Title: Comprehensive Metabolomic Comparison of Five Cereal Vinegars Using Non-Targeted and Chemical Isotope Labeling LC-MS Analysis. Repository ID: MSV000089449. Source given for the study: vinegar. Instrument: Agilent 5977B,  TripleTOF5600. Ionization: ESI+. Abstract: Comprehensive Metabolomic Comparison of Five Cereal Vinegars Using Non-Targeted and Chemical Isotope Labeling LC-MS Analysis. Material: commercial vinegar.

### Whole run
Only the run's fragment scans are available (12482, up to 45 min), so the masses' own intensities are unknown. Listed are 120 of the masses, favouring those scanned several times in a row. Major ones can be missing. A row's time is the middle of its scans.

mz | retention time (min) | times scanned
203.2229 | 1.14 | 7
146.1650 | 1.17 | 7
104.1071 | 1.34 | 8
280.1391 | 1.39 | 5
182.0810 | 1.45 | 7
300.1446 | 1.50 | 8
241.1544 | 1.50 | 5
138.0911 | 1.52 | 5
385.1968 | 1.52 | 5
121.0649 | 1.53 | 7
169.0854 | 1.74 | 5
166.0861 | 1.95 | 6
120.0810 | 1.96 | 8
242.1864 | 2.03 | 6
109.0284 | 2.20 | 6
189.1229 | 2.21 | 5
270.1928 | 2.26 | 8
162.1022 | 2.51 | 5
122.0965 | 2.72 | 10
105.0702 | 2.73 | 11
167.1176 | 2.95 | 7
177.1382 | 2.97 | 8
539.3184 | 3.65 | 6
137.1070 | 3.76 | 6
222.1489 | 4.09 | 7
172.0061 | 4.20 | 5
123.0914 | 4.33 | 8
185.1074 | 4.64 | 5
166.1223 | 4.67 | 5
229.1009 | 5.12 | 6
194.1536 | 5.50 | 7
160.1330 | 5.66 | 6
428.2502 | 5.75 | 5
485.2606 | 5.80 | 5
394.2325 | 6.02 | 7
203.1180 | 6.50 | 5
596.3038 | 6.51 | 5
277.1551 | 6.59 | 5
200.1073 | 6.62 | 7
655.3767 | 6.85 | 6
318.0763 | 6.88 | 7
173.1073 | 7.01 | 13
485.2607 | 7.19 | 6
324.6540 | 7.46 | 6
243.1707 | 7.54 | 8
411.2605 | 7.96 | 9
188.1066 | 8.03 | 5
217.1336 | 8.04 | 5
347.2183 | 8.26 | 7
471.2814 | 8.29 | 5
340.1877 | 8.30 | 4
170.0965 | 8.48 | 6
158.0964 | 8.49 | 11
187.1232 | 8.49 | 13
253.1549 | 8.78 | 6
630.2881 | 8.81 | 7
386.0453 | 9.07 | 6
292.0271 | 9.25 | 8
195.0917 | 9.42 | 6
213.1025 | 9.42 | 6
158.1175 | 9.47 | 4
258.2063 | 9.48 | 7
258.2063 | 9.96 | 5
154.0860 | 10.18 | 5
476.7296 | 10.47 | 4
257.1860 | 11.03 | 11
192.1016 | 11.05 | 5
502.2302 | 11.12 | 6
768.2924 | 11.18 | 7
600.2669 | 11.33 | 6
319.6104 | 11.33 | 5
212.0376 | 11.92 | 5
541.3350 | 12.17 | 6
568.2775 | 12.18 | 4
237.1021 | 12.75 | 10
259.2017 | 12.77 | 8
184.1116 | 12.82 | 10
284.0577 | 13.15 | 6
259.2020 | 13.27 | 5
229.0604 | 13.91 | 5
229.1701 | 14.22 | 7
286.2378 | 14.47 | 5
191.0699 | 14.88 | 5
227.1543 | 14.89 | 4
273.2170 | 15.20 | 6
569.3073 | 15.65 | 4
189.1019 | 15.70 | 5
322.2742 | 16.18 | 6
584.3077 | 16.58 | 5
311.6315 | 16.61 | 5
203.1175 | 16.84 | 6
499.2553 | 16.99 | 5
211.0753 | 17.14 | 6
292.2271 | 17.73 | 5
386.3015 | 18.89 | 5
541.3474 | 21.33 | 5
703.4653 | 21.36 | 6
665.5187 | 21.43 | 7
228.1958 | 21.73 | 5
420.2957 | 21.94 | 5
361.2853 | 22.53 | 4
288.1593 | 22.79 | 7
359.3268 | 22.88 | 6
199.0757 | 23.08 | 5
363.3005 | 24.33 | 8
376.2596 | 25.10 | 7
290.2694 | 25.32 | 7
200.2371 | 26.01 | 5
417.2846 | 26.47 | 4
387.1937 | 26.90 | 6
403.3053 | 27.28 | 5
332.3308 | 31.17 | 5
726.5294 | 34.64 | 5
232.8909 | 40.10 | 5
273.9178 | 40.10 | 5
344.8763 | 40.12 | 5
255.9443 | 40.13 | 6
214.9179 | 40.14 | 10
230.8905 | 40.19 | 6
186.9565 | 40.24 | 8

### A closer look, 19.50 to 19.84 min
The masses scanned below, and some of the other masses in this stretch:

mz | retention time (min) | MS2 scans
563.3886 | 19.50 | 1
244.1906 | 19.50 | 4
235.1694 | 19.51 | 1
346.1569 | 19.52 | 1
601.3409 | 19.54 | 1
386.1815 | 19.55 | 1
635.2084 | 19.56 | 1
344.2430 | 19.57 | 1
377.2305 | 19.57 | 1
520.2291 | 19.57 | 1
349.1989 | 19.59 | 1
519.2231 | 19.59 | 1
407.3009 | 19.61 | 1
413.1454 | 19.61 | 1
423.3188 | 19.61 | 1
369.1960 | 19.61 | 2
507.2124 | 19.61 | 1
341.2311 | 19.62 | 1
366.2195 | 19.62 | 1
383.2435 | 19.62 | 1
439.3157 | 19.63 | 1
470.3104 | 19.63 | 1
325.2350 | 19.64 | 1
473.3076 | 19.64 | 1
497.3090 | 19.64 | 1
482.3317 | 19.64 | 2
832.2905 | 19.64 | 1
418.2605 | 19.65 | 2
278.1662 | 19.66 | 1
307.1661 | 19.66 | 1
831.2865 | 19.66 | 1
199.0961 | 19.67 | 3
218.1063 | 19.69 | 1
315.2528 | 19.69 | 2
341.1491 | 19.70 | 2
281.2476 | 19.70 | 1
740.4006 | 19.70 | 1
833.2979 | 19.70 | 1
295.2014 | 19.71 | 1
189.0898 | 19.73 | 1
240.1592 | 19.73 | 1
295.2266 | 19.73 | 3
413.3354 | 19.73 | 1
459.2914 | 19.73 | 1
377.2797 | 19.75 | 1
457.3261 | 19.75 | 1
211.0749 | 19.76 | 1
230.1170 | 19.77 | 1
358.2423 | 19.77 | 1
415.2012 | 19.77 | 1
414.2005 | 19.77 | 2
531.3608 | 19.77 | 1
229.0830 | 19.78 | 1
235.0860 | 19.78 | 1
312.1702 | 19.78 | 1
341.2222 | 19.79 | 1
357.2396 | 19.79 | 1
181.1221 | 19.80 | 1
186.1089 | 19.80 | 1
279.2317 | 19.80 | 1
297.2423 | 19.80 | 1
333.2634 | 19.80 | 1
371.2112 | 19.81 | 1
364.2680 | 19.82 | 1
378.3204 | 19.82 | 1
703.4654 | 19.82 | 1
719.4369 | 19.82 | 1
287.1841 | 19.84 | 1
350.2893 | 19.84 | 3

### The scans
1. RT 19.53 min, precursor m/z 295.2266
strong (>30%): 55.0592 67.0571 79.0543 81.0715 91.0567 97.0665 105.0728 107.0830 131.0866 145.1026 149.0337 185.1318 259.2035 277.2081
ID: Composition C18H31O3+; not identified further. Much of the strong signal is not assigned to this ion.

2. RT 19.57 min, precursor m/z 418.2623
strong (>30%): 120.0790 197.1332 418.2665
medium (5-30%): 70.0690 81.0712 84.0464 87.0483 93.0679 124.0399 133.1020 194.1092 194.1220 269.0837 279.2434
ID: Tentative composition C21H40NO5S+. The call may need more than this one scan. Estimated probability 0.65.
Assigned peaks:
81.0712 C6H9+
124.0399 C6H6NO2+
133.1020 C10H13+
194.1092 C15H14+•
194.1220 C8H20NO2S+
197.1332 C15H17+
418.2665 precursor

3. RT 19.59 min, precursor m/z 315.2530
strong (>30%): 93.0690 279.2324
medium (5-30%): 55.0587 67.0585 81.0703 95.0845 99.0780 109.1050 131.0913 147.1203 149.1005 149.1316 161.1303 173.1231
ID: Likely formula C18H34O4 ([M+H]+, ion C18H35O4+).

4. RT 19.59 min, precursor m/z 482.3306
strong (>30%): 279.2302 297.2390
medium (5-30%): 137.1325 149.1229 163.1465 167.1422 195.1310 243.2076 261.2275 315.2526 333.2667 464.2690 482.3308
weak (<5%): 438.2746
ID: Tentative composition C23H48NO9+. This ion alone may not settle the call. Much of the strong signal is not assigned to this ion.

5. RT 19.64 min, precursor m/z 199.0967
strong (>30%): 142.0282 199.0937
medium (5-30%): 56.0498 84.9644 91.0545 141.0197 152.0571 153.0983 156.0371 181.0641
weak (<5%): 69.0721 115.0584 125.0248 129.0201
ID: Small ions: 141.0197 C6H5O4+, 125.0248 C6H5O3+, 91.0545 C7H7+, 56.0498 C3H6N+. Commonly read as 91.0545 (benzyl or tropylium), though other structures fit. Candidate ion formulas, none certain: C11H11N4+ 0.24.

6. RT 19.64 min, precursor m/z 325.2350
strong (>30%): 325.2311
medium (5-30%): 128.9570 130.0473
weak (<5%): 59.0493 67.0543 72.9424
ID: Small ions: 67.0543 C5H7+, 59.0493 C3H7O+.

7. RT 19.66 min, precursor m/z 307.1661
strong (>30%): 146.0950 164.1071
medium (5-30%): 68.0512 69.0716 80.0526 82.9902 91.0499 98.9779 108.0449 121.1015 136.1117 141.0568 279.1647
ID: Small ions: 121.1015 C9H13+. Candidate ion formulas, none certain: C16H23N2O4+ 0.22; C13H27N2O4S+ 0.14.

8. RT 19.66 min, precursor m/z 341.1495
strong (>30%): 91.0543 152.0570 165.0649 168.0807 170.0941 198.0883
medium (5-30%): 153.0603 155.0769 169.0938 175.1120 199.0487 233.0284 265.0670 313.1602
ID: Likely formula C19H20N2O4 ([M+H]+, ion C19H21N2O4+). Estimated probability 0.91.
Assigned peaks:
91.0543 C7H7+
168.0807 C12H10N+
175.1120 C12H15O+
198.0883 C10H14O4+•

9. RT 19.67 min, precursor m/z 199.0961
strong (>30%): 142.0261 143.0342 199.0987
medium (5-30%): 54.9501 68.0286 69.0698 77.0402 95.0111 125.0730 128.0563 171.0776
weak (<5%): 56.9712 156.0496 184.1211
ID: Mass differences fit C4H8 to 143.0342. Small ions: 69.0698 C5H9+. Candidate ion formulas, none certain: C10H15O4+ 0.16.

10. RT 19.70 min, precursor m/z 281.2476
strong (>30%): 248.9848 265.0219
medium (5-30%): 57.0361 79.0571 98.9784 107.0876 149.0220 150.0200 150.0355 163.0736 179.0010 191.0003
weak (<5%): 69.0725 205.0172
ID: Tentative composition C18H33O2+. The call may need more than this one scan. Much of the strong signal is not assigned to this ion.

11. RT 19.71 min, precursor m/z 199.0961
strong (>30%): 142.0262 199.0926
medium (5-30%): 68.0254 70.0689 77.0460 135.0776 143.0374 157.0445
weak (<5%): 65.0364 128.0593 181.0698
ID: Candidate ion formulas, none certain: C10H15O4+ 0.33.

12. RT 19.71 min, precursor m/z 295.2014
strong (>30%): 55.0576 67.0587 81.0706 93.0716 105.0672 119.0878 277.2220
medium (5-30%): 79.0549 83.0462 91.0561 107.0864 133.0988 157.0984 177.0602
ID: Small ions: 107.0864 C8H11+, 81.0706 C6H9+, 79.0549 C6H7+.

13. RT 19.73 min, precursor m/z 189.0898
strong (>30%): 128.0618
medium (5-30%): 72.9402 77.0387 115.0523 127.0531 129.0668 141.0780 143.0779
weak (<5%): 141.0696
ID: Small ions: 77.0387 C6H5+. Candidate ion formulas, none certain: C12H13O2+ 0.62.

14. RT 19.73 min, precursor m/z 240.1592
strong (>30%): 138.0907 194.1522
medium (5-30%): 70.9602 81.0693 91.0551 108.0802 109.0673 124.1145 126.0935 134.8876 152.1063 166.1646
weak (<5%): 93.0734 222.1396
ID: Likely formula C13H21NO3 ([M+H]+, ion C13H22NO3+).

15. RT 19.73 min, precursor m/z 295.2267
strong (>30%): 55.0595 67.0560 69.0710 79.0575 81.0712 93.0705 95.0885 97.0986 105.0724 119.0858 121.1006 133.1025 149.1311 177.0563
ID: Composition C18H31O3+; not identified further. Much of the strong signal is not assigned to this ion.

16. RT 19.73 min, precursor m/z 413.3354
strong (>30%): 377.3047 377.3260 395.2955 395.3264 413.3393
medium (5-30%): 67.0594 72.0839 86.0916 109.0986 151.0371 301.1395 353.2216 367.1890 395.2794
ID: Mass differences fit H2O to 395.3264.

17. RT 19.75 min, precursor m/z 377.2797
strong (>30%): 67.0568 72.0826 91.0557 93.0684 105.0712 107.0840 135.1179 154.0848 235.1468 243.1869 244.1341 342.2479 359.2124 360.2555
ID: Mass differences fit NH3 to 360.2555. Small ions: 135.1179 C10H15+, 105.0712 C8H9+.

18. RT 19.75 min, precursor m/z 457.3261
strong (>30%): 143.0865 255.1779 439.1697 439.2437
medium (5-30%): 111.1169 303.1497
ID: Small ions: 143.0865 C11H11+, 111.1169 C8H15+.

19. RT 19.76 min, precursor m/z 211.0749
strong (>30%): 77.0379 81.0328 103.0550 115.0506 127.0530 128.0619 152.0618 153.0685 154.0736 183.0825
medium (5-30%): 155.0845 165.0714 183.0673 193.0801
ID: Small ions: 103.0550 C8H7+.

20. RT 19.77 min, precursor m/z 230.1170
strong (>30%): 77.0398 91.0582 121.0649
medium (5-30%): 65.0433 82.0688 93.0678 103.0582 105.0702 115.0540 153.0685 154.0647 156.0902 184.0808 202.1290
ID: Likely formula C14H15NO2 ([M+H]+, ion C14H16NO2+). Estimated probability 0.81.
Assigned peaks:
77.0398 C6H5+
105.0702 C8H9+
115.0540 C9H7+
121.0649 C8H9O+
154.0647 C11H8N+ (loss of C3H8O2)

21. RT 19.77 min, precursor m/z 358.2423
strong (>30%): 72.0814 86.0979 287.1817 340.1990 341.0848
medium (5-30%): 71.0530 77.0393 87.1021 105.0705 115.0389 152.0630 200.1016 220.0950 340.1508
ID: Small ions: 115.0389 C5H7O3+, 105.0705 C8H9+, 77.0393 C6H5+, 72.0814 C4H10N+.

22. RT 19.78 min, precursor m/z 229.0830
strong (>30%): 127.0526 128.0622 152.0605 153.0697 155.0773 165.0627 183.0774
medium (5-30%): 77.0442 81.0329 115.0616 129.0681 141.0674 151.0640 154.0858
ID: Tentative composition C12H14NaO3+. Estimated probability 0.53.
Assigned peaks:
81.0329 C5H5O+
128.0622 C10H8+•
153.0697 C12H9+
183.0774 C11H12NaO+ (loss of CH2O2)
Chance of each structure for C12H14O3 [M+Na]+:
Ethyl methylphenylglycidate, CCOC(=O)C1OC1(C)c1ccccc1 0.29
something else 0.71

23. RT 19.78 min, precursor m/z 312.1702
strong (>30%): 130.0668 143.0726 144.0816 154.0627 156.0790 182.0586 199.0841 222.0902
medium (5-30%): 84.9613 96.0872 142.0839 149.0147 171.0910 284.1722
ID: Tentative composition C18H22N3O2+. A better scan would help confirm this.

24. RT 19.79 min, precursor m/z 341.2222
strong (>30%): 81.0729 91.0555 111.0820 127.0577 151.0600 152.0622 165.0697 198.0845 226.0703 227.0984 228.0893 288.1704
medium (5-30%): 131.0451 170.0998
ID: Tentative composition C21H29N2O2+.

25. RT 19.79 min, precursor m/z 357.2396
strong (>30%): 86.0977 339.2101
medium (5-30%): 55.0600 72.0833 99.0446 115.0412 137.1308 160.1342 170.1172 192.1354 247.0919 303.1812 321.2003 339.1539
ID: Tentative composition C18H33N2O5+. A better scan would help confirm this.

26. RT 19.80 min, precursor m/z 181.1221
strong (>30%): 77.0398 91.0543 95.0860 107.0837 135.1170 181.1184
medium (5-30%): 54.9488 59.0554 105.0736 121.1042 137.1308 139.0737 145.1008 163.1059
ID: Likely formula C11H16O2 ([M+H]+, ion C11H17O2+). Estimated probability 0.83.
Assigned peaks:
77.0398 C6H5+
91.0543 C7H7+ (loss of C4H10O2)
95.0860 C7H11+ (loss of C4H6O2)
135.1170 C10H15+ (loss of CH2O2)
145.1008 C11H13+ (loss of 2 H2O)
Chance of each structure for C11H16O2 [M+H]+:
Dihydroactinidiolide, CC1(C)CCCC2(C)OC(=O)C=C12 0.44
7-oxatricyclo[4.3.3.01,6]dodecan-8-one, O=C1CC23CCCCC2(CCC3)O1 0.07
3a,6,6-trimethyl-4,5-dihydro-3H-1-benzofuran-2-one, CC1(C)C=C2OC(=O)CC2(C)CC1 0.06
something else 0.43

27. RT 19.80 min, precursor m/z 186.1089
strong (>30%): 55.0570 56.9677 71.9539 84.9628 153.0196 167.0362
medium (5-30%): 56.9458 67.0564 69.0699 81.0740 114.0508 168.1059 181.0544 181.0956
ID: Unknown.

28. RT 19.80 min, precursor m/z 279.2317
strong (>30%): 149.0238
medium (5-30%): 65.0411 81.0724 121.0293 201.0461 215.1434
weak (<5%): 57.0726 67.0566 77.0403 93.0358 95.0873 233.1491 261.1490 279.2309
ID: Composition C18H31O2+; not identified further. May be an in-source fragment. Much of the strong signal is not assigned to this ion.

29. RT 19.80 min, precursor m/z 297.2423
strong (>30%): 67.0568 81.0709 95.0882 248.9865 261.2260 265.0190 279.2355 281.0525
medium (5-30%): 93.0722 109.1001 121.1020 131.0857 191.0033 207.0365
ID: Reads as siloxane background ion. A better scan would help confirm this. Estimated probability 0.93.

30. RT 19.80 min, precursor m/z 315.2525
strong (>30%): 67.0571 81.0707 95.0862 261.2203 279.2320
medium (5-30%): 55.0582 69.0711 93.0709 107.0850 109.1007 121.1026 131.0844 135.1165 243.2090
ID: Likely formula C18H34O4 ([M+H]+, ion C18H35O4+). Estimated probability 0.95. Likely class: Fatty Acyls.
Assigned peaks:
69.0711 C5H9+
81.0707 C6H9+
93.0709 C7H9+
95.0862 C7H11+
107.0850 C8H11+
109.1007 C8H13+
121.1026 C9H13+
135.1165 C10H15+
261.2203 C18H29O+ (loss of 3 H2O)
279.2320 C18H31O2+ (loss of 2 H2O)

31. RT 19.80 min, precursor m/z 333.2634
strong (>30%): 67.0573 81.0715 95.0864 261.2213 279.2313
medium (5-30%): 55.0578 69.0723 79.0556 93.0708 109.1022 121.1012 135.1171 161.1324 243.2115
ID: Likely formula C18H36O5 ([M+H]+, ion C18H37O5+). Estimated probability 0.97. Likely class: Fatty Acyls.
Assigned peaks:
79.0556 C6H7+
93.0708 C7H9+
95.0864 C7H11+
109.1022 C8H13+
121.1012 C9H13+
135.1171 C10H15+
161.1324 C12H17+
243.2115 C18H27+
261.2213 C18H29O+
279.2313 C18H31O2+ (loss of 3 H2O)
Chance of each structure for C18H36O5 [M+H]+:
CCCCCC(O)C(O)CC(O)CCCCCCCCC(=O)O (in silico) 0.05
9,10,13-trihydroxystearic acid, CCCCCC(O)CCC(O)C(O)CCCCCCCC(=O)O 0.04
9,12,13-trihydroxyoctadecanoic acid, CCCCCC(O)C(O)CCC(O)CCCCCCCC(=O)O (in silico) 0.03
something else 0.88

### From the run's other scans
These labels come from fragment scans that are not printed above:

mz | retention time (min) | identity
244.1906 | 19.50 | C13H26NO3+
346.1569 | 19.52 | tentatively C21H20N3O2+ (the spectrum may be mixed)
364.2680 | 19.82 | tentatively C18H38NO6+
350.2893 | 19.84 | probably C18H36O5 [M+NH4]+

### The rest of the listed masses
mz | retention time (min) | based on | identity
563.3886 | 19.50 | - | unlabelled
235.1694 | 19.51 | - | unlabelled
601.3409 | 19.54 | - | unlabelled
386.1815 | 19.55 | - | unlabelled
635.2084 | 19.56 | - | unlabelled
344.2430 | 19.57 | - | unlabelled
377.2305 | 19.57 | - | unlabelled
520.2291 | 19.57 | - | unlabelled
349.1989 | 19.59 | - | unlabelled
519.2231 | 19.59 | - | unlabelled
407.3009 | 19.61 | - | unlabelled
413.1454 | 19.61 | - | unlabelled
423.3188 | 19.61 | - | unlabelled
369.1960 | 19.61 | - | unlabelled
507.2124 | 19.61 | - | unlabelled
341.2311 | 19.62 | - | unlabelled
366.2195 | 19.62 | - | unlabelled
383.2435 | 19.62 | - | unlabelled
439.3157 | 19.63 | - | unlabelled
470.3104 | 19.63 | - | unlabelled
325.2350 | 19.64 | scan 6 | unlabelled
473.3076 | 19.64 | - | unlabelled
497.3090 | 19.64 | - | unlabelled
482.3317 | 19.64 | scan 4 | tentatively C23H48NO9+ (the spectrum may be mixed)
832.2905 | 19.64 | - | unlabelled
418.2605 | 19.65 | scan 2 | tentatively C21H40NO5S+
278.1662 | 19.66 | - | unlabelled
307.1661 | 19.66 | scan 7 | unlabelled
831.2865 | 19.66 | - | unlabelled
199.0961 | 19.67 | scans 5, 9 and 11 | unlabelled
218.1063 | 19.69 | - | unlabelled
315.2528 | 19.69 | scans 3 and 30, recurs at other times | probably C18H34O4 [M+H]+ (perhaps background, or a peak's tail)
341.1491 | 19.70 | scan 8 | probably C19H20N2O4 [M+H]+
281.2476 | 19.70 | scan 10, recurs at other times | tentatively C18H33O2+ (the spectrum may be mixed) (perhaps background, or a peak's tail)
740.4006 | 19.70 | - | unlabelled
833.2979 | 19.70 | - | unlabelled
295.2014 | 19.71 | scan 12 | unlabelled
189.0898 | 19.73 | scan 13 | unlabelled
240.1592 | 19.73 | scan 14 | probably C13H21NO3 [M+H]+
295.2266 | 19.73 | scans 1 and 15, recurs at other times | probably C18H31O3+ (the spectrum may be mixed) (perhaps background, or a peak's tail)
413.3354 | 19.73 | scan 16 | unlabelled
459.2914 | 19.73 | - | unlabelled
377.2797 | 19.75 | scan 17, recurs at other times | unlabelled (perhaps background, or a peak's tail)
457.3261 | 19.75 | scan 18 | unlabelled
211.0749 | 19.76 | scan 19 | unlabelled
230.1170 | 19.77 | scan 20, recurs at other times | probably C14H15NO2 [M+H]+ (perhaps background, or a peak's tail)
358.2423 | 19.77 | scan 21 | unlabelled
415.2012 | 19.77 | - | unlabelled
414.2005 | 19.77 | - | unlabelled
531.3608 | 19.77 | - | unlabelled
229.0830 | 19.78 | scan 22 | tentatively C12H14NaO3+
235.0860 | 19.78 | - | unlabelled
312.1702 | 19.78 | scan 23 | tentatively C18H22N3O2+
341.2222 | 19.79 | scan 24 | tentatively C21H29N2O2+
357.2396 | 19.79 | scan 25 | tentatively C18H33N2O5+
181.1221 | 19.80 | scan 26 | probably C11H16O2 [M+H]+
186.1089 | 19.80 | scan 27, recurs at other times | unlabelled (perhaps background, or a peak's tail)
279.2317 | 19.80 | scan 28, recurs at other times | probably C18H31O2+ (the spectrum may be mixed) (perhaps background, or a peak's tail)
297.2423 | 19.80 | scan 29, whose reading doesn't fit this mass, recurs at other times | unlabelled (perhaps background, or a peak's tail)
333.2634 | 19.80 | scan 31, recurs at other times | probably C18H36O5 [M+H]+ (perhaps background, or a peak's tail)
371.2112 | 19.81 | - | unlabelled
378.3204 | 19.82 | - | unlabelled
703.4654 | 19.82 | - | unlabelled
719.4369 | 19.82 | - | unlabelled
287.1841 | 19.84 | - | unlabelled